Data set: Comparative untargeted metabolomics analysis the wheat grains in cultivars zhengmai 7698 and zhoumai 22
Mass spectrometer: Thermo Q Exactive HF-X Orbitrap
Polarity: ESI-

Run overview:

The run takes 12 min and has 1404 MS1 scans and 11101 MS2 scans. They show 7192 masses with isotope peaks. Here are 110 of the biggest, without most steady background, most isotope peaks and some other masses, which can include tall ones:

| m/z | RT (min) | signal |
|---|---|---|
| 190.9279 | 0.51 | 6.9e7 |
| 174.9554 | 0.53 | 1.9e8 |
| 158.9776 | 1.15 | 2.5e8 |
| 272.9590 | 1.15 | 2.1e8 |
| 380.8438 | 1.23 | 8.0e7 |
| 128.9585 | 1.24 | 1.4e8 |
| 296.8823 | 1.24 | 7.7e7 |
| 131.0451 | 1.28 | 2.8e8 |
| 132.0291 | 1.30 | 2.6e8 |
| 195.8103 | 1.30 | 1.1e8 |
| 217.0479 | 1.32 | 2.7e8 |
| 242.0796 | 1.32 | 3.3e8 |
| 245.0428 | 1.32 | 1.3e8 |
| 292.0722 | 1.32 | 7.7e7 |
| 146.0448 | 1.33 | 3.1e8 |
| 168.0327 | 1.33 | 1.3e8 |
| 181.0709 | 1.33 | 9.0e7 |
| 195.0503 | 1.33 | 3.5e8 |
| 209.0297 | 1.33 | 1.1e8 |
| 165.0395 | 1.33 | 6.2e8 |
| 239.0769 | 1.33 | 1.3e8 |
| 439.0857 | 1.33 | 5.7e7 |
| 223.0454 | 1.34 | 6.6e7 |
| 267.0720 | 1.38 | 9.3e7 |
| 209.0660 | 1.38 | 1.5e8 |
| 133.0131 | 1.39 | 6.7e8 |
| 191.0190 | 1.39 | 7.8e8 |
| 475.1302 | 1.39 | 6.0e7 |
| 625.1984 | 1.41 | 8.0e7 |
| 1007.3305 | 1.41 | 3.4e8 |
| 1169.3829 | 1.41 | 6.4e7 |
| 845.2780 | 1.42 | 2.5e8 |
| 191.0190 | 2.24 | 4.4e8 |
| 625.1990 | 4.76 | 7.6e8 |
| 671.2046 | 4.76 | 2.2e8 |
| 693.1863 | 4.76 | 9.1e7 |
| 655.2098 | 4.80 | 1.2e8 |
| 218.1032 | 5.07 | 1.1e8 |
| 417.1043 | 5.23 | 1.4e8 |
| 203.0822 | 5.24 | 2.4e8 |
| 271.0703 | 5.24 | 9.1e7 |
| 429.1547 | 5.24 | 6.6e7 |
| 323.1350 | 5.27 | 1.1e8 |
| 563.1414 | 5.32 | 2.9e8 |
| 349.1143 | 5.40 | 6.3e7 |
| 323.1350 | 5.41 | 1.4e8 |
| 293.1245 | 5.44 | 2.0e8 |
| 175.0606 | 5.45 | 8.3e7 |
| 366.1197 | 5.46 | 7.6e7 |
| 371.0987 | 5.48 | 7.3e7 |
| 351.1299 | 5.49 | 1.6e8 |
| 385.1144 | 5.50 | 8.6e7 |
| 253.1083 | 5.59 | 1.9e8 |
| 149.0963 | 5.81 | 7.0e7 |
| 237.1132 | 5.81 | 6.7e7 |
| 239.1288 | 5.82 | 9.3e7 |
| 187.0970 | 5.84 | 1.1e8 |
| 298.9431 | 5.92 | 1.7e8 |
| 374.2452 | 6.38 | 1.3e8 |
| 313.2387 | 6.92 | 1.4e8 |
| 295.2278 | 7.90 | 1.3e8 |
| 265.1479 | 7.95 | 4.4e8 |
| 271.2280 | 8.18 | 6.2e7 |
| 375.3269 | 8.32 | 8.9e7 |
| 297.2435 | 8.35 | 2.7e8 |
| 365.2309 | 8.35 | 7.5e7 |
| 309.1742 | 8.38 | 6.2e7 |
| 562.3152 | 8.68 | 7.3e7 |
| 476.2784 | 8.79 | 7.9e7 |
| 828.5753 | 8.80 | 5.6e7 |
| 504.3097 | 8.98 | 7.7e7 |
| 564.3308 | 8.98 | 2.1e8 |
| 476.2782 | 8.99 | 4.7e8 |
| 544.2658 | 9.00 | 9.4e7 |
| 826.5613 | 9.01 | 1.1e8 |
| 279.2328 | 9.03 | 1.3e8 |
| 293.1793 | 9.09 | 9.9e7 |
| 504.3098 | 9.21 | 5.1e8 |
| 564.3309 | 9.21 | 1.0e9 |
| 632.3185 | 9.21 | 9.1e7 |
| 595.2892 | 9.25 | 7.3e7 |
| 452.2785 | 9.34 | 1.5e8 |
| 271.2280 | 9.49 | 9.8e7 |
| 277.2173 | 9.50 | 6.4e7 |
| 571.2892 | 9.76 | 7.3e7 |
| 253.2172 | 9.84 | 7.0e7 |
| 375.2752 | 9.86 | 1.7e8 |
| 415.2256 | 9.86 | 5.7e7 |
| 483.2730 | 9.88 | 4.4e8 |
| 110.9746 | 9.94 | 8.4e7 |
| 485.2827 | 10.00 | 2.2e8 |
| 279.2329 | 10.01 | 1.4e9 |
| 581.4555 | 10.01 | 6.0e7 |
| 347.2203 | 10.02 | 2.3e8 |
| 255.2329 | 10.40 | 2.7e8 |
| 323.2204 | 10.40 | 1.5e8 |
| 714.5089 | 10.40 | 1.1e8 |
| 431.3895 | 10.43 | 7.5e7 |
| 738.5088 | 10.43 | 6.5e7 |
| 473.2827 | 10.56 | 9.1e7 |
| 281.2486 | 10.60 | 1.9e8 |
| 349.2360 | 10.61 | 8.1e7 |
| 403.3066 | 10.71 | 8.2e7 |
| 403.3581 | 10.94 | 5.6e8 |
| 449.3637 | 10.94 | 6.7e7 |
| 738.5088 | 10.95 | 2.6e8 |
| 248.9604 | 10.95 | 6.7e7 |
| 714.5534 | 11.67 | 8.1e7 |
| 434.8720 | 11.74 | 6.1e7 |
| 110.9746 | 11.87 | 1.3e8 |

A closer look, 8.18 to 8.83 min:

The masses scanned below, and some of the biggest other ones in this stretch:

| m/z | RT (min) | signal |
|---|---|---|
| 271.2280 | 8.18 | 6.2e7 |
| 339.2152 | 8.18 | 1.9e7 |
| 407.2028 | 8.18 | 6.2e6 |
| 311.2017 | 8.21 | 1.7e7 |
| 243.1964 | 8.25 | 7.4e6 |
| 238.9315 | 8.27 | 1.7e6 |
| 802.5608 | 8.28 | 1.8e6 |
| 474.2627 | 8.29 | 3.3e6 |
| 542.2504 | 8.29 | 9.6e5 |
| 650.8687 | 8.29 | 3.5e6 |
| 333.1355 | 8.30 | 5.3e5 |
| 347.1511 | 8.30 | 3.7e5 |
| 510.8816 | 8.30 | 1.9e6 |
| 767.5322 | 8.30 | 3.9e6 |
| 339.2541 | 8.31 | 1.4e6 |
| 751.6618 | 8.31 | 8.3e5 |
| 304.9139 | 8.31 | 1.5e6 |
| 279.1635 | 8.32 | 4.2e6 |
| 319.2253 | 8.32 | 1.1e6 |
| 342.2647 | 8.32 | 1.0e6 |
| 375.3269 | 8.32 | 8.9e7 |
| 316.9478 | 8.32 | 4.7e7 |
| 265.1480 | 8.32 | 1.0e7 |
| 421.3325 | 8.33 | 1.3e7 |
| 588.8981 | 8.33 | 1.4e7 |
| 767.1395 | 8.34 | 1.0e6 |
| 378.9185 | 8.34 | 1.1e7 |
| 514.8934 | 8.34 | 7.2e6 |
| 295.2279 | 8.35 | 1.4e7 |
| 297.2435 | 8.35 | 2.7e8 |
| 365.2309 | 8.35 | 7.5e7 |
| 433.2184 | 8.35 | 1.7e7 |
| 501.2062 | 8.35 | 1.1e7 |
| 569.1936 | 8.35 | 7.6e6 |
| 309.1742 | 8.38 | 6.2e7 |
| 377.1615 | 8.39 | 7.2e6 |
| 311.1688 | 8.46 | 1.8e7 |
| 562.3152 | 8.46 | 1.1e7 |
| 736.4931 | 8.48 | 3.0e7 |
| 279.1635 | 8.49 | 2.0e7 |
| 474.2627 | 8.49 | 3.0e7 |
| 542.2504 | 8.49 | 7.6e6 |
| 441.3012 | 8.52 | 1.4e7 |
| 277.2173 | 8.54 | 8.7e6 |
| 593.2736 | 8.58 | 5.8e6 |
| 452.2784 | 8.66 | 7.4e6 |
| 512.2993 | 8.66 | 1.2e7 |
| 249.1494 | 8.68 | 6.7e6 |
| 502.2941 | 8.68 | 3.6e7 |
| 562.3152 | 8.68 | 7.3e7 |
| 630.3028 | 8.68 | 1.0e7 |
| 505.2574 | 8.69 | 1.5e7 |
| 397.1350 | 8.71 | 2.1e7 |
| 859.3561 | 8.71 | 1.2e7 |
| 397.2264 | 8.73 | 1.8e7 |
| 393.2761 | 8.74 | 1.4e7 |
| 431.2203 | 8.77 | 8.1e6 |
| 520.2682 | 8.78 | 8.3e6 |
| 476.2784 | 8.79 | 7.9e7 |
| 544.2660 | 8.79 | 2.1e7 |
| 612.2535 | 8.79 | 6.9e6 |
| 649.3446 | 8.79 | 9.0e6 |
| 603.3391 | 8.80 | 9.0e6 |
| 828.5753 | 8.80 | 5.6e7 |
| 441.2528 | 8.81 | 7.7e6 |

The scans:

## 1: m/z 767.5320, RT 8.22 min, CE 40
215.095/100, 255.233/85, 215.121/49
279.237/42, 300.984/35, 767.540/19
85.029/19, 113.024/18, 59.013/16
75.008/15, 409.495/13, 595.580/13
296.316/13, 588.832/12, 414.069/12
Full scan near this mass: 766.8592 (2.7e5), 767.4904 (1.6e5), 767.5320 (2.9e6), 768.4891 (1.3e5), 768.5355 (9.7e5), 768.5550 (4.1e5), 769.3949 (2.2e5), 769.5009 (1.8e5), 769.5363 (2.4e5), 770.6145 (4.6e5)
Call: No confident match or formula.

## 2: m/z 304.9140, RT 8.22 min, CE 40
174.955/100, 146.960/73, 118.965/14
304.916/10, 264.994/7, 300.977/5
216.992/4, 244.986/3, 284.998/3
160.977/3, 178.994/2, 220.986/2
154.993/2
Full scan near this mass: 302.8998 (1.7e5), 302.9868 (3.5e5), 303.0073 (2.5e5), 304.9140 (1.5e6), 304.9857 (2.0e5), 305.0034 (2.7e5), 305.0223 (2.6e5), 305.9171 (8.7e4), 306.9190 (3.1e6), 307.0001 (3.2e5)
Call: Likely inorganic or metal-containing ion.

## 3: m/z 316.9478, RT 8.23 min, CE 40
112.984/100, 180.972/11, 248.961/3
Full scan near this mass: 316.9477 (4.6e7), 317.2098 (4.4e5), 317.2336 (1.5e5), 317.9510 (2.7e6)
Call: Likely salt cluster ion: C5HO6F6Na2-.

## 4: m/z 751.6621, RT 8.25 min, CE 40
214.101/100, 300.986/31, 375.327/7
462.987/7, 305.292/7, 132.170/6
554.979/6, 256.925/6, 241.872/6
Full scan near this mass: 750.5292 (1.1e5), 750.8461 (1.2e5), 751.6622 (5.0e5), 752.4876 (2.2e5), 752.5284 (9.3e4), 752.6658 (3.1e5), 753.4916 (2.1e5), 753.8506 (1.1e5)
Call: Tentative composition C50H87O4-. Another ion of the same compound would help confirm this.

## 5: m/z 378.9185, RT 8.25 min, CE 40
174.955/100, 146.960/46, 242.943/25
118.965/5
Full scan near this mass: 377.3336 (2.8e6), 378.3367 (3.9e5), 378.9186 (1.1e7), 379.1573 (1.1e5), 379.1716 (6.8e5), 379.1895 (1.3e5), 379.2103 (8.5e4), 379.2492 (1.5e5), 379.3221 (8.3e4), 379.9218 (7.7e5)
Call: Likely inorganic or metal-containing ion.

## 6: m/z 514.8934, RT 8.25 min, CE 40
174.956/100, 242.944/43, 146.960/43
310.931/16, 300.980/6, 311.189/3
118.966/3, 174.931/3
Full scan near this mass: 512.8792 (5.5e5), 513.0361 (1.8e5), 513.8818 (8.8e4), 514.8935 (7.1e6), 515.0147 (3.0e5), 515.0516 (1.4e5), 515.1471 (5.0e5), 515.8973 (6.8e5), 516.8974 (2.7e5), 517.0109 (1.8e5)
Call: Likely inorganic or metal-containing ion. This scan alone may not settle the call.

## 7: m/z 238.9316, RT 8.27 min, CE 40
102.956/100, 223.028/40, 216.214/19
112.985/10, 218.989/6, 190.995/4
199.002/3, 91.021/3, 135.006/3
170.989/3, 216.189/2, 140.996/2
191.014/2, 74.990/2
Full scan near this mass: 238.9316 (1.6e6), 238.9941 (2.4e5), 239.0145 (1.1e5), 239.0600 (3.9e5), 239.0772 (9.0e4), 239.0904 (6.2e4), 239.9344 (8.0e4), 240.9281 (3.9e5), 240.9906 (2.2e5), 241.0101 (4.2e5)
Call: Likely salt cluster ion: C3H3O6ClNa3-.

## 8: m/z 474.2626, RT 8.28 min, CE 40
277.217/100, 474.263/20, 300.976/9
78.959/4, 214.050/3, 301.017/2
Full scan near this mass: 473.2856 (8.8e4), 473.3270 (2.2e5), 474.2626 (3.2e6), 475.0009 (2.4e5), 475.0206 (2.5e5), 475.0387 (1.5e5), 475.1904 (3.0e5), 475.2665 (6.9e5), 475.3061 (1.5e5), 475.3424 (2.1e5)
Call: The ion is C23H41NO7P-. This scan alone may not settle the call.

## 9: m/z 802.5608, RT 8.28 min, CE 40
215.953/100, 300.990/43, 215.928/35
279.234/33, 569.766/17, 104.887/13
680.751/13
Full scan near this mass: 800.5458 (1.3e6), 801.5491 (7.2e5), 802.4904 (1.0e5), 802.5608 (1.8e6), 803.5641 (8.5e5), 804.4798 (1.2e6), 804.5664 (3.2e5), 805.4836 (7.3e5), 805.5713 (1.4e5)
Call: A weak lead: PC 34:2, C42H80NO8P, [M+HCOO]-.

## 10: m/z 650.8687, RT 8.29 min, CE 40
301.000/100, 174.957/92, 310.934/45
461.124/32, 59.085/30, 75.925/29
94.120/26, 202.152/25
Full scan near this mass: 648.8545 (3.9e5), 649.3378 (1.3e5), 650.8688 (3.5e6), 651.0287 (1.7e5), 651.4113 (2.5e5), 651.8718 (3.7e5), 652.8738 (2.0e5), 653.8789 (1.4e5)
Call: Likely inorganic or metal-containing ion. This scan alone may not settle the call.

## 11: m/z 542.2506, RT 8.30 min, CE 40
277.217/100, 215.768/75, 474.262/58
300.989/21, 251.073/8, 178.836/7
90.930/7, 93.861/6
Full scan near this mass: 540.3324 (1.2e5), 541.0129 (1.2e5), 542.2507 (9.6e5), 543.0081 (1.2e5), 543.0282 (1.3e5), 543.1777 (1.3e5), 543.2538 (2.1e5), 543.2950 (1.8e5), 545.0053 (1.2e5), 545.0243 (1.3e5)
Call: Tentative composition C24H42NNaO9P-. Another ion of the same compound would help confirm this.

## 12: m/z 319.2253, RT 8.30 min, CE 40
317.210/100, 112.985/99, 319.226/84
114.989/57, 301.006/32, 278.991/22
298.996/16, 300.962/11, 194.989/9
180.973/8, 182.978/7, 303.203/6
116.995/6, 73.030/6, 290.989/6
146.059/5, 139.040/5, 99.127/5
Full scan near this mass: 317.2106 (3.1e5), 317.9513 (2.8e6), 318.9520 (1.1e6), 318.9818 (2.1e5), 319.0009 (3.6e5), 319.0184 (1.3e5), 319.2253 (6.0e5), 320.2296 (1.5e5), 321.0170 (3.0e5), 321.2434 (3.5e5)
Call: Tentative composition C20H31O3-. Much of the strong signal is not assigned to this ion. The spectrum may be mixed.

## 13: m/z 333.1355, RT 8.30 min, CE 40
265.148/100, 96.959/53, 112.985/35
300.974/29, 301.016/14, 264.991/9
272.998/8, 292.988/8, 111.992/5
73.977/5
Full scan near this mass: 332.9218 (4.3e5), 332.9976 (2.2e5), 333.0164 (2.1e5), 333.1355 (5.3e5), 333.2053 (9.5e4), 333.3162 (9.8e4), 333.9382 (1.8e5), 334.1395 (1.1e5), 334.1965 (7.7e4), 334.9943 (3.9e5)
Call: The ion is C13H26NaO6S-. Another ion of the same compound would help confirm this. The spectrum may be mixed.

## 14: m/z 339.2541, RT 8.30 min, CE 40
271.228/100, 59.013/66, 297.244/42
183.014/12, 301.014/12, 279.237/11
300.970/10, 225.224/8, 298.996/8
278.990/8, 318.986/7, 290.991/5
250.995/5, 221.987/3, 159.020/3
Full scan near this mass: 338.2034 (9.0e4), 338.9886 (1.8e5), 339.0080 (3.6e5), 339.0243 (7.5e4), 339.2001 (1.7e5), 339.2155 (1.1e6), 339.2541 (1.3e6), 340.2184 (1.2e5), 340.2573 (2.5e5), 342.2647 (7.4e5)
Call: Tentative composition C20H35O4-. The spectrum may be mixed.

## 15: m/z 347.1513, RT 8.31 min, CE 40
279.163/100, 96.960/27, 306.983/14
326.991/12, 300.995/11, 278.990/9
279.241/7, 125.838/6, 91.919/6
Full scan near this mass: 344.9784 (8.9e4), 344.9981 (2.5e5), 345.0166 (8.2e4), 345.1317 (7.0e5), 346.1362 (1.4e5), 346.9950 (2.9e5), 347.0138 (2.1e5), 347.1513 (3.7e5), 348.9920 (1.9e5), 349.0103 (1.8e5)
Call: Tentative composition C14H28NaO6S-. Another ion of the same compound would help confirm this. The spectrum may be mixed.

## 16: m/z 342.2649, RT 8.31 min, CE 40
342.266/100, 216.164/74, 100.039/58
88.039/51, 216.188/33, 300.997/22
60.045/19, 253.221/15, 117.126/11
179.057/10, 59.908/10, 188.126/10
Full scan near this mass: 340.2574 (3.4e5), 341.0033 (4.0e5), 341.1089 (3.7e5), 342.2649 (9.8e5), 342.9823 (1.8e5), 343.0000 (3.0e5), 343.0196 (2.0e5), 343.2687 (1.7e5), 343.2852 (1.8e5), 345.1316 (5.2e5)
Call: Unknown.

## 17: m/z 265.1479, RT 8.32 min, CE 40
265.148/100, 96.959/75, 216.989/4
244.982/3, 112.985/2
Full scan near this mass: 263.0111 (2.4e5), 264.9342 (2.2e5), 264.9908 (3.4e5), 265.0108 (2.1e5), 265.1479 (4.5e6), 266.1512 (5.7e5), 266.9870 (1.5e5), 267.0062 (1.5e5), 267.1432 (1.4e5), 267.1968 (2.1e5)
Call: Formula candidates: C12H25O4S- 0.74. If right, neutral C12H26O4S, [M-H]-.

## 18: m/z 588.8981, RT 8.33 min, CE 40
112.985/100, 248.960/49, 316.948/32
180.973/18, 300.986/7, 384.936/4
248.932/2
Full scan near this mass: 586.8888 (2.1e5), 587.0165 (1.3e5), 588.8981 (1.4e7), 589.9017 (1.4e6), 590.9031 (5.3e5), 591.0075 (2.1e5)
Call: Likely inorganic or metal-containing ion.

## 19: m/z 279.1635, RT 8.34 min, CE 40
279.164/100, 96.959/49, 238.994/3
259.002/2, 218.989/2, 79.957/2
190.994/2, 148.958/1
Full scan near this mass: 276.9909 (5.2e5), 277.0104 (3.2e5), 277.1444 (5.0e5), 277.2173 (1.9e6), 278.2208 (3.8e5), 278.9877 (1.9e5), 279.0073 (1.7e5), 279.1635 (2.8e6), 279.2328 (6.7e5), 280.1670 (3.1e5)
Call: Formula candidates: C13H27O4S- 0.25.

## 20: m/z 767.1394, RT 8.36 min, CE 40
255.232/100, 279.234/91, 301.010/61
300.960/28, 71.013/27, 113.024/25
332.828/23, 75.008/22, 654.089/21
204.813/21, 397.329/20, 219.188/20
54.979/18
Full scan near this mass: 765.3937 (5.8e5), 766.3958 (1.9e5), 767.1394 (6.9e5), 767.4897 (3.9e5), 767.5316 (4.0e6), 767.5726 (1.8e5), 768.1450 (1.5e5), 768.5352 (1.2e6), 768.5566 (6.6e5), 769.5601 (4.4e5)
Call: Unassigned. The spectrum may be mixed.

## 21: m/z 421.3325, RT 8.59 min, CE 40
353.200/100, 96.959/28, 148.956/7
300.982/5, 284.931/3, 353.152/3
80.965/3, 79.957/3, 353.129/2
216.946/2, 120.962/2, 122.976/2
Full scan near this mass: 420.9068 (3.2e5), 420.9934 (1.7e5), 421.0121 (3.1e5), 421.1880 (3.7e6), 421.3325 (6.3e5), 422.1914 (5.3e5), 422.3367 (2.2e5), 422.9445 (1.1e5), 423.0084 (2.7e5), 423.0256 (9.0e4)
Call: The ion is C26H45O4-. Another ion of the same compound would help confirm this. Much of the strong signal is not assigned to this ion. The spectrum may be mixed.

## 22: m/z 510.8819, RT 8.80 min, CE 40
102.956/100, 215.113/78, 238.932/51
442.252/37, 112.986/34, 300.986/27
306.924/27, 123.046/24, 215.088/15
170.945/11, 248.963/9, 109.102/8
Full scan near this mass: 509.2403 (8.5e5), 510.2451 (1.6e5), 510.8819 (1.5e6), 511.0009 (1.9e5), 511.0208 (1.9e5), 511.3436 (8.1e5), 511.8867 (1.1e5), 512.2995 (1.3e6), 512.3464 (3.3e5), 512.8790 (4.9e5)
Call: Likely inorganic or metal-containing ion. This scan alone may not settle the call.

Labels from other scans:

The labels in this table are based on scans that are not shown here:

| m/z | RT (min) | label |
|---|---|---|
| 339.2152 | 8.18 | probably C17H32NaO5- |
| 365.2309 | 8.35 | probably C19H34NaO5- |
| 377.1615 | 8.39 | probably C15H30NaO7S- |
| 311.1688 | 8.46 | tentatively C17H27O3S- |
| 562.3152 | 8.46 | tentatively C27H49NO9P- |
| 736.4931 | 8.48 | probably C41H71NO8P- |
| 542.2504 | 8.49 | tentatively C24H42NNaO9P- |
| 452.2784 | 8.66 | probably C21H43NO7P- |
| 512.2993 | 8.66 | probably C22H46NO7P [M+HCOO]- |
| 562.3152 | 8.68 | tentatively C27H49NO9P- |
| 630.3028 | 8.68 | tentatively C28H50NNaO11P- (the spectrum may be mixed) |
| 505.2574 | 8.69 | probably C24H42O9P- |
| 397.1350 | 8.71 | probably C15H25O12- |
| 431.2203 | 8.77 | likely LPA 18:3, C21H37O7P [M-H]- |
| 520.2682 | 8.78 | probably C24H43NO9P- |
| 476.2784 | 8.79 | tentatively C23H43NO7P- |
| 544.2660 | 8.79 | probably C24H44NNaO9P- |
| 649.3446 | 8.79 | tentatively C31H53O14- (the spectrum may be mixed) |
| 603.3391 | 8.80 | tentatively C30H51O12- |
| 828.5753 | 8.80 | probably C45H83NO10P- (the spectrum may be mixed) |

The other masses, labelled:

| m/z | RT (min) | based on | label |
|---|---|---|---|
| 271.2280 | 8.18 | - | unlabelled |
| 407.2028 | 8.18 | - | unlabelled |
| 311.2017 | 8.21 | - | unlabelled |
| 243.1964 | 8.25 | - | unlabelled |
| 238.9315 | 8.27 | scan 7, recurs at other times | probably a salt cluster ion (perhaps background, or a peak's tail) |
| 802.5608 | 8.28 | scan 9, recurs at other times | tentatively PC 34:2, C42H80NO8P [M+HCOO]- (perhaps background, or a peak's tail) |
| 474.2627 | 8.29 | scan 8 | probably C23H41NO7P- |
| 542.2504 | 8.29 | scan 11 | tentatively C24H42NNaO9P- |
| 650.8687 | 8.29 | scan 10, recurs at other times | probably an inorganic or metal-containing ion (perhaps background, or a peak's tail) |
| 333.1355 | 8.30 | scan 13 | probably C13H26NaO6S- (the spectrum may be mixed) |
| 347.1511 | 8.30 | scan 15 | tentatively C14H28NaO6S- (the spectrum may be mixed) |
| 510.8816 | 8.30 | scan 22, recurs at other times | probably an inorganic or metal-containing ion (perhaps background, or a peak's tail) |
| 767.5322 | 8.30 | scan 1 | unlabelled |
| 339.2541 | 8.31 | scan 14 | tentatively C20H35O4- (the spectrum may be mixed) |
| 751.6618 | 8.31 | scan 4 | tentatively C50H87O4- |
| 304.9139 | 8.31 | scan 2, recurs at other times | probably an inorganic or metal-containing ion (perhaps background, or a peak's tail) |
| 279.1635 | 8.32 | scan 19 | unlabelled |
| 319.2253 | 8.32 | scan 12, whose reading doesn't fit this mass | unlabelled |
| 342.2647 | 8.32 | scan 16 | unlabelled |
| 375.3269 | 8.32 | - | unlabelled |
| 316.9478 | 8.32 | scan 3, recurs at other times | probably a salt cluster ion (perhaps background, or a peak's tail) |
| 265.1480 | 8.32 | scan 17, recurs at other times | unlabelled (perhaps background, or a peak's tail) |
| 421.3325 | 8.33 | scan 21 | probably C26H45O4- (the spectrum may be mixed) |
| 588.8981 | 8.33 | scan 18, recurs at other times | probably an inorganic or metal-containing ion (perhaps background, or a peak's tail) |
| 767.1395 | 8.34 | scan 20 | unlabelled |
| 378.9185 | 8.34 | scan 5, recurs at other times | probably an inorganic or metal-containing ion (perhaps background, or a peak's tail) |
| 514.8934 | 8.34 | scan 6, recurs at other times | probably an inorganic or metal-containing ion (perhaps background, or a peak's tail) |
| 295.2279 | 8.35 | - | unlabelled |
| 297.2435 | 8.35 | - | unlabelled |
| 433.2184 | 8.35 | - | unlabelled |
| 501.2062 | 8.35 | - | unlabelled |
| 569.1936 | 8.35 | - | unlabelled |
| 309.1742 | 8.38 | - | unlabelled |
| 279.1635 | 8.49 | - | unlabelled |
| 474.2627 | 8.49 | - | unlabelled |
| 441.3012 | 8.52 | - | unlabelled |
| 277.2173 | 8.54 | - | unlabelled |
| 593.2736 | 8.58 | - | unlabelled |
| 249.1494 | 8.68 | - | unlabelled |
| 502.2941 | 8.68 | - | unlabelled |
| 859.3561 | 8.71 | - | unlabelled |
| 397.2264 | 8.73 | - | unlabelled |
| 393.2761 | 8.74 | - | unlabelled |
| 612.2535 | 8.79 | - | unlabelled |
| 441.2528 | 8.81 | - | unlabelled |